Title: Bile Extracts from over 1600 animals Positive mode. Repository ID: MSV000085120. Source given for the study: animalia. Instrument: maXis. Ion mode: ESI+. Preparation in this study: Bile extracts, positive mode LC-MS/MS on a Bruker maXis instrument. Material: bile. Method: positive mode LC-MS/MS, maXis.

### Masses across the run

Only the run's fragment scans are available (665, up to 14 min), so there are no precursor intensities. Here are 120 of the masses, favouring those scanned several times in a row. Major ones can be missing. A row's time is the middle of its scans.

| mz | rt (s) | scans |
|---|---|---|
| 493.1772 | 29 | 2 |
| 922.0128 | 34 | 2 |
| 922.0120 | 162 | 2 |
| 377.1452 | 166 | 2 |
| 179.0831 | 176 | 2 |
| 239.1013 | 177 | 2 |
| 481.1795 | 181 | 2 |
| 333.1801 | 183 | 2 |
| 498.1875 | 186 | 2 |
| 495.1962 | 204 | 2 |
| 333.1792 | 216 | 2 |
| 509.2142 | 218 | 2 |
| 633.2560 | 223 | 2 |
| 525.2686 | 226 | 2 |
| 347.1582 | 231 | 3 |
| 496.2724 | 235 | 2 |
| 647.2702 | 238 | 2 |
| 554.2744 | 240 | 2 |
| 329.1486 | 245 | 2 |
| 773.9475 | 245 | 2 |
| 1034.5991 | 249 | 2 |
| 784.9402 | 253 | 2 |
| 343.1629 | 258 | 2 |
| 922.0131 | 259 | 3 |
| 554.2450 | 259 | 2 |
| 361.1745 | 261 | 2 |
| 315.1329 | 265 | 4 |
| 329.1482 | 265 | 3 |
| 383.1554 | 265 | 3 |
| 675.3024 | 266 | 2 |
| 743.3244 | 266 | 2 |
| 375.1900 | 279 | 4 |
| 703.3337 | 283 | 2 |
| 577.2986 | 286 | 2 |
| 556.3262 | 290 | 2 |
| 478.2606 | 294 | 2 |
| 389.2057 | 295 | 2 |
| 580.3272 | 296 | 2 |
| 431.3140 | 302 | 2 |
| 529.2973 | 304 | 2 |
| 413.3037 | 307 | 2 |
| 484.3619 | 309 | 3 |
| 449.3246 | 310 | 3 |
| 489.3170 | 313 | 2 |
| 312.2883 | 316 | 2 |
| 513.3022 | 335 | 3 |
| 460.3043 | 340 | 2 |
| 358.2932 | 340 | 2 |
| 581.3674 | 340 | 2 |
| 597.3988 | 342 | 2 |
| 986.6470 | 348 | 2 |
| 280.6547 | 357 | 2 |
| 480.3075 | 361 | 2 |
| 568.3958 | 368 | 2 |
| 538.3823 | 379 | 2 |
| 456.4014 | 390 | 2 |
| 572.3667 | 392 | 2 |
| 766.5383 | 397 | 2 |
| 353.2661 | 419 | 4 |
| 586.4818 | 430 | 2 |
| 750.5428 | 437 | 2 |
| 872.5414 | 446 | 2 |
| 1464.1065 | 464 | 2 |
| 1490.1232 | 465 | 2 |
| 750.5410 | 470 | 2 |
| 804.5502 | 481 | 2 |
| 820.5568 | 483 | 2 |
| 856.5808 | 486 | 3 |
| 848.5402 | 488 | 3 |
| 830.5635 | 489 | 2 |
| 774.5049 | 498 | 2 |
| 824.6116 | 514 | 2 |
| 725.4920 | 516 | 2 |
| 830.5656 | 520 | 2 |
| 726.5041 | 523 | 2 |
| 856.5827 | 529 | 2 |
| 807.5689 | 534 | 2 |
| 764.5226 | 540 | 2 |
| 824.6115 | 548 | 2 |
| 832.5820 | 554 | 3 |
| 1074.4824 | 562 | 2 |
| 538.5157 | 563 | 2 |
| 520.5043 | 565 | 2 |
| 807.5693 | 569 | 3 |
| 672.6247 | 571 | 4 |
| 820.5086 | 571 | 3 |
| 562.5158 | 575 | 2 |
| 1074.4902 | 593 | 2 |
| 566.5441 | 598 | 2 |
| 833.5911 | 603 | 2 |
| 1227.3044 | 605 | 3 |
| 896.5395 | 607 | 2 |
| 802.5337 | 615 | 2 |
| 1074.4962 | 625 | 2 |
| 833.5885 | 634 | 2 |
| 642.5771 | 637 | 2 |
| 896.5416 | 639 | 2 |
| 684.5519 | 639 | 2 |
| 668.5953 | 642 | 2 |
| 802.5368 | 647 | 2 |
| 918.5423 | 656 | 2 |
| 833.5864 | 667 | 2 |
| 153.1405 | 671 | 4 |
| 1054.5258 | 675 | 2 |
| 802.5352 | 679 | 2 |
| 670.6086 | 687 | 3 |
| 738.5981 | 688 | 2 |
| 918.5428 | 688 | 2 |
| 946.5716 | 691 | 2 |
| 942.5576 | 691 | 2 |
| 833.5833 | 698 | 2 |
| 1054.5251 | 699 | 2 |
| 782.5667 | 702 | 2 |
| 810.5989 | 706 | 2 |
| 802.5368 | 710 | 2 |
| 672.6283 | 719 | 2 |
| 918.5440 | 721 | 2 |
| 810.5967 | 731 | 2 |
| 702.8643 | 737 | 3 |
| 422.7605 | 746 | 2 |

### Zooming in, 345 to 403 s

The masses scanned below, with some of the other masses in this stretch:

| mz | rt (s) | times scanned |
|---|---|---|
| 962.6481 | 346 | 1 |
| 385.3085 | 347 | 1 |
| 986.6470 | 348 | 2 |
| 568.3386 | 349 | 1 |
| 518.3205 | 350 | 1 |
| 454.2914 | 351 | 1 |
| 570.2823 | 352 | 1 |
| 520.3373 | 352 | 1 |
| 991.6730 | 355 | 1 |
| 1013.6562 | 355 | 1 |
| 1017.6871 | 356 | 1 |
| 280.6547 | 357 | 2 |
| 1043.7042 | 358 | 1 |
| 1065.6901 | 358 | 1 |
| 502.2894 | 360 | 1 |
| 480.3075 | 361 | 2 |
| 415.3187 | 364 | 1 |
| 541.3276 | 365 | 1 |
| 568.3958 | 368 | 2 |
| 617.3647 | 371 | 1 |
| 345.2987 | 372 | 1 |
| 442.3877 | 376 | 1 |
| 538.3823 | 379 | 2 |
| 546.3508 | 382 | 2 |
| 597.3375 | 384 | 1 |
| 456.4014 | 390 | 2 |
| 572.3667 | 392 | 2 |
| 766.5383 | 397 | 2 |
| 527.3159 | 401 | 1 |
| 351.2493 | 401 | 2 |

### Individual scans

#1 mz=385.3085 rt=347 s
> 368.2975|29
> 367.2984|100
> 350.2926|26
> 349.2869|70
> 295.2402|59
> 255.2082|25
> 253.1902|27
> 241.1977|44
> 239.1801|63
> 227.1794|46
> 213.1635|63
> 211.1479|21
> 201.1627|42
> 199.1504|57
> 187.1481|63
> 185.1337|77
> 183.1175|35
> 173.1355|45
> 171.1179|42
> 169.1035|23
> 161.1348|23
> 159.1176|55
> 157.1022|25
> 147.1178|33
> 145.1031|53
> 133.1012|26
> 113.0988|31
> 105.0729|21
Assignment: Ion C26H41O2+, likely [M+H-2H2O]+ of C26H44O4; structure open.

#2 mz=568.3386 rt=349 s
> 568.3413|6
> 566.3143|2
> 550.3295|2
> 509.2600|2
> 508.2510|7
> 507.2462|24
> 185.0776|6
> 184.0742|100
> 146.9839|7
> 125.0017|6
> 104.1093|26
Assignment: A weak lead: LPC 22:6, C30H50NO7P, [M+H]+. This scan alone may not settle the call.
Peaks: 568.3413 = precursor; 146.9839 = C4H4O4P+

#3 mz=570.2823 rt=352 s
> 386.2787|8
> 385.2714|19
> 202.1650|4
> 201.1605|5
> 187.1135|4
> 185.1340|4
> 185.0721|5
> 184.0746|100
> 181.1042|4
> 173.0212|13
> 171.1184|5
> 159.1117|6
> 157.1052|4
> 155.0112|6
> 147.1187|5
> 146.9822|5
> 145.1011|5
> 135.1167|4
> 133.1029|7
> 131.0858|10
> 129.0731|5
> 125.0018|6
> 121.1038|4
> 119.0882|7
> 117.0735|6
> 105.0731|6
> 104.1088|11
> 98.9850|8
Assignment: Probably LPS 22:6, C28H44NO9P, as [M+H]+.
Peaks: 386.2787 = C21H41NO3P+; 173.0212 = C3H10O6P+; 155.0112 = C3H8O5P+; 145.1011 = C11H13+; 135.1167 = C10H15+; 131.0858 = C10H11+; 98.9850 = H4O4P+

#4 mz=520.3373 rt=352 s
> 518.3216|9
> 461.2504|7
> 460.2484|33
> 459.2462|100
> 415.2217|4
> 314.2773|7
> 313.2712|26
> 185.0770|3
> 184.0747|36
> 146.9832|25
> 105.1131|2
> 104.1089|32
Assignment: Composition C26H51NO7P+; not identified further. Much of the strong signal is not assigned to this ion.

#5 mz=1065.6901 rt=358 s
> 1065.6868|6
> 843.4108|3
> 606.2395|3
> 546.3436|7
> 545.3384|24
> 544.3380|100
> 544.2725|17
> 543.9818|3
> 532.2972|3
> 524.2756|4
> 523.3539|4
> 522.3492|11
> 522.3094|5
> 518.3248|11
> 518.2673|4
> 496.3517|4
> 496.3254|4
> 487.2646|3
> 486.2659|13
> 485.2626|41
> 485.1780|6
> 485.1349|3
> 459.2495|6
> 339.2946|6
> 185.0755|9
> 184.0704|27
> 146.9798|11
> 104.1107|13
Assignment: Composition C52H104N2NaO14P2+; not identified further. Much of the strong signal is not assigned to this ion.

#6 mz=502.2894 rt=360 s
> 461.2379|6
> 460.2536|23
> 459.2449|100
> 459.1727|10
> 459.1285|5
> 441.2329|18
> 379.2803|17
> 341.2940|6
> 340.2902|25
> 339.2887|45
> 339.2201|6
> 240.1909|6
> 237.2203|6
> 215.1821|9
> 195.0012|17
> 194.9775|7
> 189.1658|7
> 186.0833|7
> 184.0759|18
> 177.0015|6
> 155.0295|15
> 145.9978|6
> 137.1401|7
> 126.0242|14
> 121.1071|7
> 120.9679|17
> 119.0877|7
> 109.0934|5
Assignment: Probably LPE 18:1, C23H46NO7P, as [M+Na]+.
Peaks: 459.2449 = C21H41NaO7P+; 379.2803 = C21H40NaO4+; 237.2203 = C16H29O+; 184.0759 = C12H10NO+; 145.9978 = C2H6NNaO3P+; 120.9679 = C2H2O4P+

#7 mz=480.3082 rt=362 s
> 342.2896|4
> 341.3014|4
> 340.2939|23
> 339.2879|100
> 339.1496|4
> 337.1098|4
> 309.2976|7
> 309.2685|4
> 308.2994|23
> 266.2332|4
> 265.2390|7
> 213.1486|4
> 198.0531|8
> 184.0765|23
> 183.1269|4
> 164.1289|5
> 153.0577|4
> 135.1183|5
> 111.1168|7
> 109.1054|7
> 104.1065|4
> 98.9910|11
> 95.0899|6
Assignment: Elutes with scan 6, and the two masses fit one molecule, C23H46NO7P, as [M+Na]+ there and [M+H]+ here. So this ion is probably C23H47NO7P+.
Peaks: 339.2879 = C21H39O3+; 198.0531 = C5H13NO5P+; 184.0765 = C12H10NO+; 164.1289 = C7H18NO3+; 111.1168 = C8H15+

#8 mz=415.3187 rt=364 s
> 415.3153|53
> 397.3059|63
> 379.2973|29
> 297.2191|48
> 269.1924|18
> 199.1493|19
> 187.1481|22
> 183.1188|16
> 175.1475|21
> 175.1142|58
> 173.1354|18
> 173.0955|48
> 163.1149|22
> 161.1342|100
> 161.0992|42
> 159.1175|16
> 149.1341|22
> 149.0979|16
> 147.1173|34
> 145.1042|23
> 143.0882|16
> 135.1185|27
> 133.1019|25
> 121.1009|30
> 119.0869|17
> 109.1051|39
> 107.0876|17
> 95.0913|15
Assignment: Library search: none. No formula scored well. Precursor loses 2 H2O to 379.2973. Low-mass fragments fit 159.1175 C12H15+, 147.1173 C11H15+, 133.1019 C10H13+, 121.1009 C9H13+.

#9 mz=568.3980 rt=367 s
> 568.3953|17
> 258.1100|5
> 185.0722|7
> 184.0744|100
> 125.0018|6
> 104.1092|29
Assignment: A weak lead: LPC 20:0;O, C28H58NO8P, [M+H]+.
Peaks: 568.3953 = precursor; 258.1100 = C8H21NO6P+

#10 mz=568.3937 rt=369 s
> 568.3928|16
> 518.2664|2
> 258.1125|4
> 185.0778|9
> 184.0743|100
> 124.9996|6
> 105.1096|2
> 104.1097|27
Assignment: A weak lead: LPC 20:0;O, C28H58NO8P, [M+H]+.
Peaks: 568.3928 = precursor; 124.9996 = C2H6O4P+

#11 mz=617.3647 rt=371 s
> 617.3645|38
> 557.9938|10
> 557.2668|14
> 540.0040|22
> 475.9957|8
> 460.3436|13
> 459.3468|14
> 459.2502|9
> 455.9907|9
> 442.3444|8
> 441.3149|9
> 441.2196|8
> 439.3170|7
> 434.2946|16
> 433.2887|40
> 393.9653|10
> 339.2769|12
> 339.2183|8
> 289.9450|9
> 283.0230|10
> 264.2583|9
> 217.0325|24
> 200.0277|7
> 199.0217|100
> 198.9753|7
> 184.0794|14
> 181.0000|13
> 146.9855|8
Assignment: Ion formula probably C33H54NaO9+. Class: Steroids and steroid derivatives.
Peaks: 617.3645 = precursor; 339.2183 = C19H31O5+; 199.0217 = C6H8NaO6+

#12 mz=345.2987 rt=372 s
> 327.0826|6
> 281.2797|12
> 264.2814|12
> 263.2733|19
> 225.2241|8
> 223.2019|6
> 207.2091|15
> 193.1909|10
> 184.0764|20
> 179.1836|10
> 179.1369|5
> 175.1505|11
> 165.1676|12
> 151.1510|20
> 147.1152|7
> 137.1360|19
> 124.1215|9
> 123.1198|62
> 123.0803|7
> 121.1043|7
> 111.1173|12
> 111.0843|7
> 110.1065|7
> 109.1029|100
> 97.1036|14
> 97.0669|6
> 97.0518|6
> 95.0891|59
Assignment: Composition C20H41O4+; not identified further. Much of the strong signal is not assigned to this ion.

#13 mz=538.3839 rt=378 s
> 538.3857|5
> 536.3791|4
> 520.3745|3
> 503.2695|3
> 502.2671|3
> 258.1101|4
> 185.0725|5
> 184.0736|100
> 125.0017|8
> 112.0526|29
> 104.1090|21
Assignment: Probably PC O-19:0, C27H56NO7P, as [M+H]+.
Peaks: 184.0736 = C5H15NO4P+

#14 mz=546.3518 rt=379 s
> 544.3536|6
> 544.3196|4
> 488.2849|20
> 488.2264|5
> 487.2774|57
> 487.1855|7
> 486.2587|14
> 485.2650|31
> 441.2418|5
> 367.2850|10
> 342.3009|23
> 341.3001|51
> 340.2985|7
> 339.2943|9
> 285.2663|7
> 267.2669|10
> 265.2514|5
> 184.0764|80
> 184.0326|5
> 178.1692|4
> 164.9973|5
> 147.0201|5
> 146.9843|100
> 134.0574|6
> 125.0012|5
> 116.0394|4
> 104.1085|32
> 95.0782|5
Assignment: Probably LPC 18:0, C26H54NO7P, as [M+Na]+.
Peaks: 487.2774 = C23H45NaO7P+; 367.2850 = C22H39O4+; 340.2985 = C24H38N+; 267.2669 = C18H35O+; 184.0764 = C12H10NO+; 146.9843 = C4H4O4P+

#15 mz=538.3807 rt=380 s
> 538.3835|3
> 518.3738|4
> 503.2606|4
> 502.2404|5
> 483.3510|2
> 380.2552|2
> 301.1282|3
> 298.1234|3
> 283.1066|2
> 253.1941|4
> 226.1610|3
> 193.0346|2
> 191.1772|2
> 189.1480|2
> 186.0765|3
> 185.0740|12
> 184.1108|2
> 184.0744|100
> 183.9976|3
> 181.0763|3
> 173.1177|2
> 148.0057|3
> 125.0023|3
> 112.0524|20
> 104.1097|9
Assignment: Probably PC O-19:0, C27H56NO7P, as [M+H]+.
Peaks: 538.3835 = precursor; 253.1941 = C19H25+

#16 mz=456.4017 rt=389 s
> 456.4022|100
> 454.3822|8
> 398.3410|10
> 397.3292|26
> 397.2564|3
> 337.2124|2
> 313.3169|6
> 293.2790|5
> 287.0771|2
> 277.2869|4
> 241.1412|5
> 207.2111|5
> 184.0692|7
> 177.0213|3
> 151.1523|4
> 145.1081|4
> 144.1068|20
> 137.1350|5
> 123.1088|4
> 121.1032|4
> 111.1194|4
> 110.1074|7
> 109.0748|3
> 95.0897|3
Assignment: Ion formula probably C27H54NO4+.

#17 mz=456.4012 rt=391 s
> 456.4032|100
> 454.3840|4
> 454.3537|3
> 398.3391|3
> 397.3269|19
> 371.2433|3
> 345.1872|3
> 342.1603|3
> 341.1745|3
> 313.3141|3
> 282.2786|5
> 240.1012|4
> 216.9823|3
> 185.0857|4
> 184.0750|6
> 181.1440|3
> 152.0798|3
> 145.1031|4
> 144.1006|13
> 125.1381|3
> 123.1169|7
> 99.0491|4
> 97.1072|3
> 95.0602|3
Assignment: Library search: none. No formula scored well. Precursor loses C3H9N to 397.3269. Low-mass fragments fit 123.1169 C9H15+, 95.0602 C5H7N2+.

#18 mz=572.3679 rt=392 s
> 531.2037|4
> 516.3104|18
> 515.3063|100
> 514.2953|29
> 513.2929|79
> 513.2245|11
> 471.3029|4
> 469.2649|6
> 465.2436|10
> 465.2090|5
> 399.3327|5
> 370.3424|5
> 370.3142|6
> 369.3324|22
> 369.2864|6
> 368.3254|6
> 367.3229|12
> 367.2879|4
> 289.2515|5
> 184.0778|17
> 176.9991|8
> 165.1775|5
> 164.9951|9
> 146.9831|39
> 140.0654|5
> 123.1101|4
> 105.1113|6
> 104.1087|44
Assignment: Ion formula probably C30H55NO7P+. This scan alone may not settle the call.

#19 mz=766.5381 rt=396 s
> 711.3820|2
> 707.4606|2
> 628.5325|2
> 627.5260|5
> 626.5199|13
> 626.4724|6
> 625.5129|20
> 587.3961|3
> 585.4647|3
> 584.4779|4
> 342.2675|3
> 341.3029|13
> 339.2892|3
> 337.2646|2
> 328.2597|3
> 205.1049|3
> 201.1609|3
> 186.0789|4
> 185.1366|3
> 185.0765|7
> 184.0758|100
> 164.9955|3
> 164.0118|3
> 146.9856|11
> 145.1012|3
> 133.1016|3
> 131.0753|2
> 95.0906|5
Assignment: Ion formula probably C43H77NO8P+. This scan alone may not settle the call.
Peaks: 626.4724 = C32H69NO8P+; 341.3029 = C21H41O3+; 184.0758 = C12H10NO+

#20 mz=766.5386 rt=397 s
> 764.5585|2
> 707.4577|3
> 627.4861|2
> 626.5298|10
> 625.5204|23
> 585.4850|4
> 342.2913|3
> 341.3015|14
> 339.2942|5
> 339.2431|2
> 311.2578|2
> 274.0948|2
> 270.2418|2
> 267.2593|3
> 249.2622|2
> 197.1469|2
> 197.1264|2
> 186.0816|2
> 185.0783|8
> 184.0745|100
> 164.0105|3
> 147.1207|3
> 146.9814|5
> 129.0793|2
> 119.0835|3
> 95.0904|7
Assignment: Composition C43H77NO8P+; not identified further. Class: Glycerophospholipids. This scan alone may not settle the call.
Peaks: 626.5298 = C37H73NO4P+; 625.5204 = C41H69O4+

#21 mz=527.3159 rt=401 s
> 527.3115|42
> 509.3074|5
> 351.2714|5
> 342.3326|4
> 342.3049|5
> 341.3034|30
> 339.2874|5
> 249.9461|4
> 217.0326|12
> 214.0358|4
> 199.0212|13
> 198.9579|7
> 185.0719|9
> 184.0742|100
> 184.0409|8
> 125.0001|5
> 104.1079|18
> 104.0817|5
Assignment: Ion formula probably C24H49NO9P+. What was isolated is the M+1 isotope of that ion.

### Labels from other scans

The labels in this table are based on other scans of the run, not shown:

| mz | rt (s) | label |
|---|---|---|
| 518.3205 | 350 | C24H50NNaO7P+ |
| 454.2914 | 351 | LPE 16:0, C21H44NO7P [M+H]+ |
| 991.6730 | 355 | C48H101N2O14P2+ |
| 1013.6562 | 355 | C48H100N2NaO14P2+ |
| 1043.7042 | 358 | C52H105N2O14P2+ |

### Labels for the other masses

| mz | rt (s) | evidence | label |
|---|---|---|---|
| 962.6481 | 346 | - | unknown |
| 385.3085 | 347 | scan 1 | probably C26H44O4 [M+H-2H2O]+ |
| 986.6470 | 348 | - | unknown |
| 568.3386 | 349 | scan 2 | tentatively LPC 22:6, C30H50NO7P [M+H]+ |
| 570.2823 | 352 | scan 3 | likely LPS 22:6, C28H44NO9P [M+H]+ |
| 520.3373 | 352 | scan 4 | probably C26H51NO7P+ (the spectrum may be mixed) |
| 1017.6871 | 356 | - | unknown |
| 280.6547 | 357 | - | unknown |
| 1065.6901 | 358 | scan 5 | probably C52H104N2NaO14P2+ (the spectrum may be mixed) |
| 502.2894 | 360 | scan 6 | likely LPE 18:1, C23H46NO7P [M+Na]+ |
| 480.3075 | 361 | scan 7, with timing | probably [M+H]+ of the molecule that gives 502.2894 (likely LPE 18:1) |
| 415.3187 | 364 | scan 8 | unknown |
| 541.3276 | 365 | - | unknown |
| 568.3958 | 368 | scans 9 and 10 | tentatively LPC 20:0;O, C28H58NO8P [M+H]+ |
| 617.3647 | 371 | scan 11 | tentatively C33H54NaO9+ |
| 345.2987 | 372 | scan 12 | probably C20H41O4+ (the spectrum may be mixed) |
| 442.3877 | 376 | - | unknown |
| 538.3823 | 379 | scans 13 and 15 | likely PC O-19:0, C27H56NO7P [M+H]+ |
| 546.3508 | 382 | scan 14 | likely LPC 18:0, C26H54NO7P [M+Na]+ |
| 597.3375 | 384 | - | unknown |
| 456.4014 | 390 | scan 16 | tentatively C27H54NO4+ |
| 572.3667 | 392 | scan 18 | tentatively C30H55NO7P+ |
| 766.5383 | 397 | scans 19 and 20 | tentatively C43H77NO8P+ |
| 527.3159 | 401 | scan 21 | perhaps an isotope peak of C24H49NO9P+ |
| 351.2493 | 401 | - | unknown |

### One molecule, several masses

- At 360 s, 2 masses probably come from one molecule, likely LPE 18:1 (C23H46NO7P): 502.2894 [M+Na]+ and 480.3075 [M+H]+.